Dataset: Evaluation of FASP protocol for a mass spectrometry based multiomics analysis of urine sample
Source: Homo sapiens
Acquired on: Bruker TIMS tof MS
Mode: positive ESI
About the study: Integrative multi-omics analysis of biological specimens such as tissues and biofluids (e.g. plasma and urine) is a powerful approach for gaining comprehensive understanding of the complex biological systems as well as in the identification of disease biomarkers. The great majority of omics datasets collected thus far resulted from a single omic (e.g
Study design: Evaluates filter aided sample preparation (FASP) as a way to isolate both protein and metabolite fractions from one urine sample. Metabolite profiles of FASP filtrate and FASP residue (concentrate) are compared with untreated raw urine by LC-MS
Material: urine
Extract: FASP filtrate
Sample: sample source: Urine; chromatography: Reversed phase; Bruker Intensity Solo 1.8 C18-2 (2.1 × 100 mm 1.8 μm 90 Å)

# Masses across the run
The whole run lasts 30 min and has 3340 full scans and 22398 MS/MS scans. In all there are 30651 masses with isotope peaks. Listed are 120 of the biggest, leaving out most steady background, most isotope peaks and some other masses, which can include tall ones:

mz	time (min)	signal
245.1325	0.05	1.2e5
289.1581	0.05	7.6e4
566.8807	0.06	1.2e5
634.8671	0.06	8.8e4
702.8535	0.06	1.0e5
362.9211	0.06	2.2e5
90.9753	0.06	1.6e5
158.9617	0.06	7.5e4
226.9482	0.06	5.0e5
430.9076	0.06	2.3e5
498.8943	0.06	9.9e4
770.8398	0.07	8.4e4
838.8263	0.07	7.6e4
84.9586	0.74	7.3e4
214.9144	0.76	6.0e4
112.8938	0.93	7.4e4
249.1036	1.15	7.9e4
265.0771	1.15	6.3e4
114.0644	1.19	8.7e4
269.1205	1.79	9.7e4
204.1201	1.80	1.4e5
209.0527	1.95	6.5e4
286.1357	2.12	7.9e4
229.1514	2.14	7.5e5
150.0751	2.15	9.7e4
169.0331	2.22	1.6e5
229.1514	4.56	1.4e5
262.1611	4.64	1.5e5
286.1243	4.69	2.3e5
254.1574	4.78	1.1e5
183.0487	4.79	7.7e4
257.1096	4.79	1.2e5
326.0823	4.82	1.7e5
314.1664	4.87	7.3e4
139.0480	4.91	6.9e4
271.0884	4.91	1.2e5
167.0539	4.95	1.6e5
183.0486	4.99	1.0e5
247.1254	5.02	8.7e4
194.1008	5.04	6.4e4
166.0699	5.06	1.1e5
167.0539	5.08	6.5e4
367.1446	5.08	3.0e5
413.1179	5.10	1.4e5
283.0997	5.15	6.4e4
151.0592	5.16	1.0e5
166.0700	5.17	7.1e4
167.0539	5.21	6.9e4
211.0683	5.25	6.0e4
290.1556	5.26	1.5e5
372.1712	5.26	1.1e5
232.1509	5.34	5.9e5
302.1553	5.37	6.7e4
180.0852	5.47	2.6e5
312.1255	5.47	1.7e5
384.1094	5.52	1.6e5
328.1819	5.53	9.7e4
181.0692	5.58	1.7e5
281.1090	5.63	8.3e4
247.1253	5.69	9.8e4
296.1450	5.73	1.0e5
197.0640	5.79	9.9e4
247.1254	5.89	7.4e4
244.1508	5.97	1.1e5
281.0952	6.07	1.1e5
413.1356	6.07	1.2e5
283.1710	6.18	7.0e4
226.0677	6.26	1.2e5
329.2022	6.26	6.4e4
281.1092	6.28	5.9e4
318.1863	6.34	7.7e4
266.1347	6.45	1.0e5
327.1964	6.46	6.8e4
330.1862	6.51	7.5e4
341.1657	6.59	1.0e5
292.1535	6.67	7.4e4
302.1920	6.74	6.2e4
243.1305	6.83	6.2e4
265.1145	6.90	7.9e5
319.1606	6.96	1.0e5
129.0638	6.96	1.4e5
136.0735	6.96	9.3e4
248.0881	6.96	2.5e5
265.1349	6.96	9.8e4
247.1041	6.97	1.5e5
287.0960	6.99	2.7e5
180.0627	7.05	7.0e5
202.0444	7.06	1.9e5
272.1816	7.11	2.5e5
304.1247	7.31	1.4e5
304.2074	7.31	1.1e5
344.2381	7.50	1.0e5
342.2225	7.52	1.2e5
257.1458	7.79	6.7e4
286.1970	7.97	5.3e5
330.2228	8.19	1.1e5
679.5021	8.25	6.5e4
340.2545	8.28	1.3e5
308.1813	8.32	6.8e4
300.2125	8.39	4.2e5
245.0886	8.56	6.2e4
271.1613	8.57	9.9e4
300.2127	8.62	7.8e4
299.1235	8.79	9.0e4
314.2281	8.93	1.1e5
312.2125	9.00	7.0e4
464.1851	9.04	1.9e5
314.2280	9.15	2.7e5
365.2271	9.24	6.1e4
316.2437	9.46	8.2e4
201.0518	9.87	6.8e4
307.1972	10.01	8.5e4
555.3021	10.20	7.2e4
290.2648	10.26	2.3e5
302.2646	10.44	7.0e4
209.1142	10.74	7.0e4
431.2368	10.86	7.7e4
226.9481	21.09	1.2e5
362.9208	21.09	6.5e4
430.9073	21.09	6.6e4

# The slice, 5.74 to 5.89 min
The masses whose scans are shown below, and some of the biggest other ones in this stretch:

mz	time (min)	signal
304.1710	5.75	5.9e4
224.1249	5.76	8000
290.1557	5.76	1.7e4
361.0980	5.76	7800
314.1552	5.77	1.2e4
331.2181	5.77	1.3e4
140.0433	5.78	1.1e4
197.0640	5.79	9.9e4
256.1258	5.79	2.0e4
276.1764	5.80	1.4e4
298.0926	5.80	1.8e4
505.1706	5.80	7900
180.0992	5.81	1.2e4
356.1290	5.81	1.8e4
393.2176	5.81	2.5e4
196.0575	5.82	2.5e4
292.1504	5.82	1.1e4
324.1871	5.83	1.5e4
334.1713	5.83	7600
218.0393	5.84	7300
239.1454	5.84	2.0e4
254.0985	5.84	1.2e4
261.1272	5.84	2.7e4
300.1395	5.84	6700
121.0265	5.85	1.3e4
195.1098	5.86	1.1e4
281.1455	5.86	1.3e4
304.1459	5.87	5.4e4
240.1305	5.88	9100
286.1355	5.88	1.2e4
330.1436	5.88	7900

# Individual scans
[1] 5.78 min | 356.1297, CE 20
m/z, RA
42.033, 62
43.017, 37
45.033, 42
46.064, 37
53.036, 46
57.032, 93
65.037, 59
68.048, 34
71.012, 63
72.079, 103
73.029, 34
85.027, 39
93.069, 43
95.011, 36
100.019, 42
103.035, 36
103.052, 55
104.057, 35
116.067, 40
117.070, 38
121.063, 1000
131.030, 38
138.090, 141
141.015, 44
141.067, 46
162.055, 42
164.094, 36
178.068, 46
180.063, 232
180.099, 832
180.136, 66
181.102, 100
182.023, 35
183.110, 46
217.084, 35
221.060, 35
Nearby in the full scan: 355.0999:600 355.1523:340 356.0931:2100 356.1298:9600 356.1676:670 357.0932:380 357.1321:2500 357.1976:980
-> Ion C16H22NO8+, likely [M+H]+ of C16H21NO8; structure open. Class: Organooxygen compounds.
Assigned peaks:
m/z 180.136 C11H18NO+
m/z 178.068 C6H12NO5+
m/z 162.055 C9H8NO2+
m/z 138.090 C8H12NO+
m/z 121.063 C8H9O+
m/z 103.052 C8H7+
m/z 93.069 C7H9+
m/z 72.079 C4H10N+
m/z 71.012 C3H3O2+
m/z 65.037 C5H5+
m/z 57.032 C3H5O+
m/z 53.036 C4H5+
m/z 45.033 C2H5O+
m/z 42.033 C2H4N+
Possible structures for C16H21NO8 [M+H]+ (probability):
CC(=O)NCCc1ccc(OC2OC(C(=O)O)C(O)C(O)C2O)cc1 (in silico): 0.21
something else: 0.79

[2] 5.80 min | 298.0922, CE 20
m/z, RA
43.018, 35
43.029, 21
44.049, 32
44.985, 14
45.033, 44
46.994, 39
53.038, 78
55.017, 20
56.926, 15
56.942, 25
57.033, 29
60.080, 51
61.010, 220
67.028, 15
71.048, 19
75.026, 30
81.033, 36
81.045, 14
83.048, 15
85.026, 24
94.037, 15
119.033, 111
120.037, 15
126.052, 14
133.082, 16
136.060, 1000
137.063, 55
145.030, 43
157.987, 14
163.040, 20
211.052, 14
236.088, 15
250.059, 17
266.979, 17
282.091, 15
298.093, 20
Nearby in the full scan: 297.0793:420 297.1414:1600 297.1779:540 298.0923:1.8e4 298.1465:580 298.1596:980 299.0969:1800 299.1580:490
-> Likely 5'-methylthioadenosine, CSCC1OC(n2cnc3c(N)ncnc32)C(O)C1O (C11H15N5O3S, [M+H]+). This scan alone may not settle the call.
Assigned peaks:
m/z 298.093 precursor
m/z 136.060 C5H6N5+ protonated adenine
m/z 119.033 C5H3N4+
m/z 61.010 C2H5S+
m/z 60.080 C3H10N+
m/z 53.038 C4H5+
m/z 45.033 C2H5O+
Possible structures for C11H15N5O3S [M+H]+ (probability):
5'-methylthioadenosine, CSCC1OC(n2cnc3c(N)ncnc32)C(O)C1O: 0.71
something else: 0.29

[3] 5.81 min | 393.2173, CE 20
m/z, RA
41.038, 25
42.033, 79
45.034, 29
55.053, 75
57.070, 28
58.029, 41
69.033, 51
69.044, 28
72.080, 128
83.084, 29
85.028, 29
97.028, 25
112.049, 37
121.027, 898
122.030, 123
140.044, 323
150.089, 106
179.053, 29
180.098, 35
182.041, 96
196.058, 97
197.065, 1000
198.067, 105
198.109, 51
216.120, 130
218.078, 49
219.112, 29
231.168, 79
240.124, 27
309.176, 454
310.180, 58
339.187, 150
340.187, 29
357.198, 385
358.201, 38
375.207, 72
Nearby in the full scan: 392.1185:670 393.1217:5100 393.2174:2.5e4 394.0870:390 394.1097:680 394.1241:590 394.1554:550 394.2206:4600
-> Neutral losses: 2 H2O to 357.198, 3 H2O to 339.187. By mass alone: 72.080 C4H10N+, 55.053 C4H7+, 42.033 C2H4N+.

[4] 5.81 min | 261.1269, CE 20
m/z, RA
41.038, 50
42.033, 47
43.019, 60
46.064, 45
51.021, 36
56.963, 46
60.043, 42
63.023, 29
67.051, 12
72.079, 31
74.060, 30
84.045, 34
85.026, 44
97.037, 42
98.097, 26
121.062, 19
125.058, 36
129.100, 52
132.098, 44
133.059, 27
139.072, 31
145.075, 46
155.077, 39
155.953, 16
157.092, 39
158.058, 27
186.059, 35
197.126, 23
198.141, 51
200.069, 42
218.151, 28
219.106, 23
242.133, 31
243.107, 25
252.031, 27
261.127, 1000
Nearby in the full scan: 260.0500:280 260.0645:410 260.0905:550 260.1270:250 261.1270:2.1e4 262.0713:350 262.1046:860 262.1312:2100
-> The ion is C10H22NaO6+. Another ion of the same compound would help confirm this.

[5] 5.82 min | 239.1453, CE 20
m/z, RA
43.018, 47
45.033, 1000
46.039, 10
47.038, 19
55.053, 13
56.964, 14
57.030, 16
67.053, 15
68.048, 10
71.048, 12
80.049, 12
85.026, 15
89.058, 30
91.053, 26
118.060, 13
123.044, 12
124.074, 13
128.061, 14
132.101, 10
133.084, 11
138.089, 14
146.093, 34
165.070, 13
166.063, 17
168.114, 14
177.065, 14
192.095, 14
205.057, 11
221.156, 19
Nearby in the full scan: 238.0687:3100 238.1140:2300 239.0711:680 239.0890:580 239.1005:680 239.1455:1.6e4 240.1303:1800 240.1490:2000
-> Ion C10H23O6+, likely [M+H]+ of C10H22O6; structure open.
Assigned peaks:
m/z 45.033 C2H5O+
m/z 43.018 C2H3O+
Possible structures for C10H22O6 [M+H]+ (probability):
pentaethylene glycol, OCCOCCOCCOCCOCCO: 0.25
something else: 0.75

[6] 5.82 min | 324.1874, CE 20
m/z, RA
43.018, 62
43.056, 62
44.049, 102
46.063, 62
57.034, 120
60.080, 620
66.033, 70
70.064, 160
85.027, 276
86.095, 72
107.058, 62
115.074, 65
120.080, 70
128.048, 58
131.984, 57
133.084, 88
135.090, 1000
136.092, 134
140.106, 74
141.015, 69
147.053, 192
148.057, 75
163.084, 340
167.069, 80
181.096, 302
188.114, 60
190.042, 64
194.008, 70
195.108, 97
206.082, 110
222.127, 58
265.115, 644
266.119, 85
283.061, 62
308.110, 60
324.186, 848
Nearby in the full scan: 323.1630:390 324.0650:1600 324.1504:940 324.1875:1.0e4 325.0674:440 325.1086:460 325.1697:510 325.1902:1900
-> Best ion formula, uncertain: C16H26N3O4+.
Assigned peaks:
m/z 265.115 C13H17N2O4+
m/z 206.082 C11H12NO3+
m/z 181.096 C9H13N2O2+
m/z 167.069 C9H11O3+
m/z 163.084 C9H11N2O+
m/z 147.053 C8H7N2O+
m/z 140.106 C8H14NO+
m/z 135.090 C8H11N2+
m/z 128.048 C9H6N+
m/z 120.080 C8H10N+
m/z 86.095 C5H12N+
m/z 85.027 C4H5O2+
m/z 70.064 C4H8N+
m/z 66.033 C4H4N+
m/z 60.080 C3H10N+
m/z 57.034 C3H5O+
m/z 46.063 C2H8N+
m/z 44.049 C2H6N+
m/z 43.056 C3H7+
m/z 43.018 C2H3O+

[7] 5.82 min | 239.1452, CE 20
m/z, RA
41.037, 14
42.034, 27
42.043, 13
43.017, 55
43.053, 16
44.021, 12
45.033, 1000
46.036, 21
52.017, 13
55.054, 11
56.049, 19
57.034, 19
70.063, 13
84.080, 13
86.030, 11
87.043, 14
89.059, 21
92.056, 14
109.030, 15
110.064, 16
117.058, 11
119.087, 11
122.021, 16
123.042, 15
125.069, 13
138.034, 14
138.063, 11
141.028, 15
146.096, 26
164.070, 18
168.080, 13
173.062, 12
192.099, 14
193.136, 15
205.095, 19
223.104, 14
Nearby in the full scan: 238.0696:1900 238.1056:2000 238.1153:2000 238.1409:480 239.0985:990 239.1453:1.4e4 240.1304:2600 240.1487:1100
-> Ion C10H23O6+, likely [M+H]+ of C10H22O6; structure open.
Assigned peaks:
m/z 45.033 C2H5O+
m/z 43.017 C2H3O+
Possible structures for C10H22O6 [M+H]+ (probability):
pentaethylene glycol, OCCOCCOCCOCCOCCO: 0.24
something else: 0.76

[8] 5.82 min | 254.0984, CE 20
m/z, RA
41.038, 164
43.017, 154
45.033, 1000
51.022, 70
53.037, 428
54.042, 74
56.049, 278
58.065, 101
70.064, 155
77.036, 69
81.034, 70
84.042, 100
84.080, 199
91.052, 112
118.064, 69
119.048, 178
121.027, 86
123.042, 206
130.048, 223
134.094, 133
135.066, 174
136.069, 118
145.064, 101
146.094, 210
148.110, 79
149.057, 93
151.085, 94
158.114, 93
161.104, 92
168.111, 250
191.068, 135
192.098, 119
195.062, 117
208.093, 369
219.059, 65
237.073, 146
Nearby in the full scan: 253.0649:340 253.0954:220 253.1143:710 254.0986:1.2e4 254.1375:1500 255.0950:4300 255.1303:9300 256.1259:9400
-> Ion C12H16NO5+, likely [M+H]+ of C12H15NO5; structure open. Class: Carboxylic acids and derivatives.
Assigned peaks:
m/z 237.073 C12H13O5+
m/z 208.093 C11H14NO3+
m/z 195.062 C10H11O4+
m/z 191.068 C11H11O3+
m/z 149.057 C9H9O2+
m/z 148.110 C10H14N+
m/z 145.064 C10H9O+
m/z 134.094 C9H12N+
m/z 130.048 C5H8NO3+
m/z 123.042 C7H7O2+
m/z 121.027 C7H5O2+
m/z 119.048 C8H7O+
m/z 118.064 C8H8N+
m/z 91.052 C7H7+
m/z 84.080 C5H10N+
m/z 84.042 C4H6NO+
m/z 81.034 C5H5O+
m/z 70.064 C4H8N+
m/z 58.065 C3H8N+
m/z 56.049 C3H6N+
m/z 53.037 C4H5+
m/z 51.022 C4H3+
m/z 45.033 C2H5O+
m/z 43.017 C2H3O+
m/z 41.038 C3H5+

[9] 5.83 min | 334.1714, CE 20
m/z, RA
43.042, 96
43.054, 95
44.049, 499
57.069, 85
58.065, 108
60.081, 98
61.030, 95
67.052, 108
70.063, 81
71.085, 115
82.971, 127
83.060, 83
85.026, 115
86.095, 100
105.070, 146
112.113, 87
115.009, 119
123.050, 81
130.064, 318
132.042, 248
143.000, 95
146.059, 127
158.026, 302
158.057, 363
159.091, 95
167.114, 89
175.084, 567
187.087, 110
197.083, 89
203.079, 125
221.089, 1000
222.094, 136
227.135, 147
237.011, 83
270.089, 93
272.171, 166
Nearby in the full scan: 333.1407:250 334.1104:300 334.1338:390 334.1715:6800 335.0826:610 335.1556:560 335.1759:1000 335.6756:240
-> By mass alone: 112.113 C7H14N+, 86.095 C5H12N+, 71.085 C5H11+, 70.063 C4H8N+, 61.030 C2H5O2+, 60.081 C3H10N+, 58.065 C3H8N+, 57.069 C4H9+, 44.049 C2H6N+, 43.054 C3H7+.

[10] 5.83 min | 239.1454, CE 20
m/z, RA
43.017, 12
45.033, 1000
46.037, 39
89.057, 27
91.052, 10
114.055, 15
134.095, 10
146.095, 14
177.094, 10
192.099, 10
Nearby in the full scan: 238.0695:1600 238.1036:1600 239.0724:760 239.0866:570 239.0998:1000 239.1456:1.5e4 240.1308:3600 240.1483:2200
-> [M+H]+ of C10H22O6; a weak lead is pentaethylene glycol, OCCOCCOCCOCCOCCO or something close to it.
Assigned peaks:
m/z 45.033 C2H5O+
Possible structures for C10H22O6 [M+H]+ (probability):
pentaethylene glycol, OCCOCCOCCOCCOCCO: 0.25
something else: 0.75

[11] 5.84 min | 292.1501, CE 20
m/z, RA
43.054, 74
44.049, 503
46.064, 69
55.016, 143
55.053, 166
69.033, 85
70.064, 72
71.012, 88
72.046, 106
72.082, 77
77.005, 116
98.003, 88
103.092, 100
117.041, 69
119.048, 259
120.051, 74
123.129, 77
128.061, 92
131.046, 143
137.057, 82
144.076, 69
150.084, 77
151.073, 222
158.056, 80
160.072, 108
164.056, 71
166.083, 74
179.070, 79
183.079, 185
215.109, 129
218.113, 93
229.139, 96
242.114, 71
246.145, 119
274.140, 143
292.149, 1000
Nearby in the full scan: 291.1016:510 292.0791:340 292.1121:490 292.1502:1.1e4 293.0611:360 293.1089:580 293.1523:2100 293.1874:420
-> Neutral losses: H2O to 274.140, CH2O2 to 246.145. By mass alone: 72.082 C4H10N+, 71.012 C3H3O2+, 70.064 C4H8N+, 55.053 C4H7+, 55.016 C3H3O+, 46.064 C2H8N+, 44.049 C2H6N+, 43.054 C3H7+. Ranked ion formulas (unconfirmed): C14H23NNaO4+ 0.12.

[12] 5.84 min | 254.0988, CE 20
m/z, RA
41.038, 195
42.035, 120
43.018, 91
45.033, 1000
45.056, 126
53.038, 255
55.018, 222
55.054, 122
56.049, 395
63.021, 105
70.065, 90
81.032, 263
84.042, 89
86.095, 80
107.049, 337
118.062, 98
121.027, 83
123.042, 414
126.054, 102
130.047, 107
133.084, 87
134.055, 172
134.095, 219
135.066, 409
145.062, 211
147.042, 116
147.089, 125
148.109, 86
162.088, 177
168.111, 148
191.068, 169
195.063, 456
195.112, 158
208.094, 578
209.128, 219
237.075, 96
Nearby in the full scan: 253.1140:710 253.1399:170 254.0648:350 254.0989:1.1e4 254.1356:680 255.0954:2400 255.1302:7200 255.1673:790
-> Ion C12H16NO5+, likely [M+H]+ of C12H15NO5; structure open. Class: Carboxylic acids and derivatives.
Assigned peaks:
m/z 237.075 C12H13O5+
m/z 208.094 C11H14NO3+
m/z 195.063 C10H11O4+
m/z 191.068 C11H11O3+
m/z 147.042 C9H7O2+
m/z 145.062 C10H9O+
m/z 134.095 C9H12N+
m/z 133.084 C6H13O3+
m/z 126.054 C6H8NO2+
m/z 123.042 C7H7O2+
m/z 121.027 C7H5O2+
m/z 107.049 C7H7O+
m/z 86.095 C5H12N+
m/z 81.032 C5H5O+
m/z 70.065 C4H8N+
m/z 63.021 C5H3+
m/z 56.049 C3H6N+
m/z 55.054 C4H7+
m/z 55.018 C3H3O+
m/z 53.038 C4H5+
m/z 45.033 C2H5O+
m/z 43.018 C2H3O+
m/z 42.035 C2H4N+
m/z 41.038 C3H5+

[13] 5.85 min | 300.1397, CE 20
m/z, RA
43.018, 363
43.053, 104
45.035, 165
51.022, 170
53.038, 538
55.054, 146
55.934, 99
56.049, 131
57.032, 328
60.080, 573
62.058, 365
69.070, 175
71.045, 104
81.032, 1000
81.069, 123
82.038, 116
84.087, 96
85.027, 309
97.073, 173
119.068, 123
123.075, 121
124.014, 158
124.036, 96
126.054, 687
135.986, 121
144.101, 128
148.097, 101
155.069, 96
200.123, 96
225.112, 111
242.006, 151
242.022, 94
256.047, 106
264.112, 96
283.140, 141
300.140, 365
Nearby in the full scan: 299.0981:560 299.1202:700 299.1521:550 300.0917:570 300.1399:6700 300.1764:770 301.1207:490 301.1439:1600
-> By mass alone: 119.068 C5H11O3+, 69.070 C5H9+, 60.080 C3H10N+, 57.032 C3H5O+, 56.049 C3H6N+, 55.054 C4H7+, 45.035 C2H5O+, 43.053 C3H7+, 43.018 C2H3O+. Ranked ion formulas (unconfirmed): C14H22NO6+ 0.18.

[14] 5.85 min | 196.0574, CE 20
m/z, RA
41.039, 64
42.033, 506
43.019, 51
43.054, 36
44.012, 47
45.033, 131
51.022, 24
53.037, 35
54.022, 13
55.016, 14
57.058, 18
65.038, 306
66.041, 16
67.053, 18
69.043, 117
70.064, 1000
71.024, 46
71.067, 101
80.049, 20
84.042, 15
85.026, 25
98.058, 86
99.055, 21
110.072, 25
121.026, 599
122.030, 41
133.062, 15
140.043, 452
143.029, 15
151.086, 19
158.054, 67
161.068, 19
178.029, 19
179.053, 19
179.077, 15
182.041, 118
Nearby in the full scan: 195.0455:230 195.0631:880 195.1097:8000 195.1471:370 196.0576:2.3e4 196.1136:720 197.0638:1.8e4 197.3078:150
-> Neutral losses: C2H5NO2 to 121.026. By mass alone: 70.064 C4H8N+, 45.033 C2H5O+, 43.019 C2H3O+, 42.033 C2H4N+, 41.039 C3H5+. Commonly read as 70.064 (proline immonium), though other structures fit.

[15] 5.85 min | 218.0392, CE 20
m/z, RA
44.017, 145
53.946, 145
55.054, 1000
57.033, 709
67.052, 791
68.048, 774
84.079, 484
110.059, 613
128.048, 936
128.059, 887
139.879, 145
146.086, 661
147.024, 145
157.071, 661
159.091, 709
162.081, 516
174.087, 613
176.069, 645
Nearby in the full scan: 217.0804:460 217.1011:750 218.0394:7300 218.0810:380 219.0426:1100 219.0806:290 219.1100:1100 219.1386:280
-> The ion is C9H9NNaO4+. Another ion of the same compound would help confirm this.

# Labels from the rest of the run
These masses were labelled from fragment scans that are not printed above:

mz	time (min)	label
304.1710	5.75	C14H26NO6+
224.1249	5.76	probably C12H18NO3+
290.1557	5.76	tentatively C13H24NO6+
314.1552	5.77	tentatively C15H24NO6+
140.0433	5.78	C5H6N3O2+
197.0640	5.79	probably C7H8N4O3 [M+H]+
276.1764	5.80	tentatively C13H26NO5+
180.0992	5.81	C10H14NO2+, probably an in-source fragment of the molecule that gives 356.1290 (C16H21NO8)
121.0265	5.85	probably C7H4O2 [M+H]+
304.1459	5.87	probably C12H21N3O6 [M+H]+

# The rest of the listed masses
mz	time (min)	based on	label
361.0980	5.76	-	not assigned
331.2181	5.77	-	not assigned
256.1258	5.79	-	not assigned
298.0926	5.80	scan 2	likely 5'-methylthioadenosine, C11H15N5O3S [M+H]+
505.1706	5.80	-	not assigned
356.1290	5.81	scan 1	probably C16H21NO8 [M+H]+
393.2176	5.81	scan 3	not assigned
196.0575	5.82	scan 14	not assigned
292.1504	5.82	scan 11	not assigned
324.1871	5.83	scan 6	tentatively C16H26N3O4+
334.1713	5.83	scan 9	not assigned
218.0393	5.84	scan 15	probably C9H9NNaO4+
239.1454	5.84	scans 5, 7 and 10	tentatively pentaethylene glycol or an isomer, C10H22O6 [M+H]+, usually a lab contaminant
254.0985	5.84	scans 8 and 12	probably C12H15NO5 [M+H]+
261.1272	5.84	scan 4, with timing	probably [M+Na]+ of the molecule that gives 239.1454 (tentatively pentaethylene glycol or an isomer), usually a lab contaminant
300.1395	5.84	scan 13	not assigned
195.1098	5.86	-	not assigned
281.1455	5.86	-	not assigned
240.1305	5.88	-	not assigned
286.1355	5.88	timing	probably [M+H-H2O]+ of the molecule that gives 304.1459 (C12H21N3O6)
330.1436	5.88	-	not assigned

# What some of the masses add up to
- At 5.81 min, 2 masses probably come from one molecule, C16H21NO8: 356.1290 [M+H]+ and 180.0992 fragment.
- At 5.84 min, 2 masses probably come from one molecule, tentatively pentaethylene glycol or an isomer (C10H22O6), usually a lab contaminant: 239.1454 [M+H]+ and 261.1272 [M+Na]+.
- At 5.87 min, 2 masses probably come from one molecule, C12H21N3O6: 304.1459 [M+H]+ and 286.1355 [M+H-H2O]+.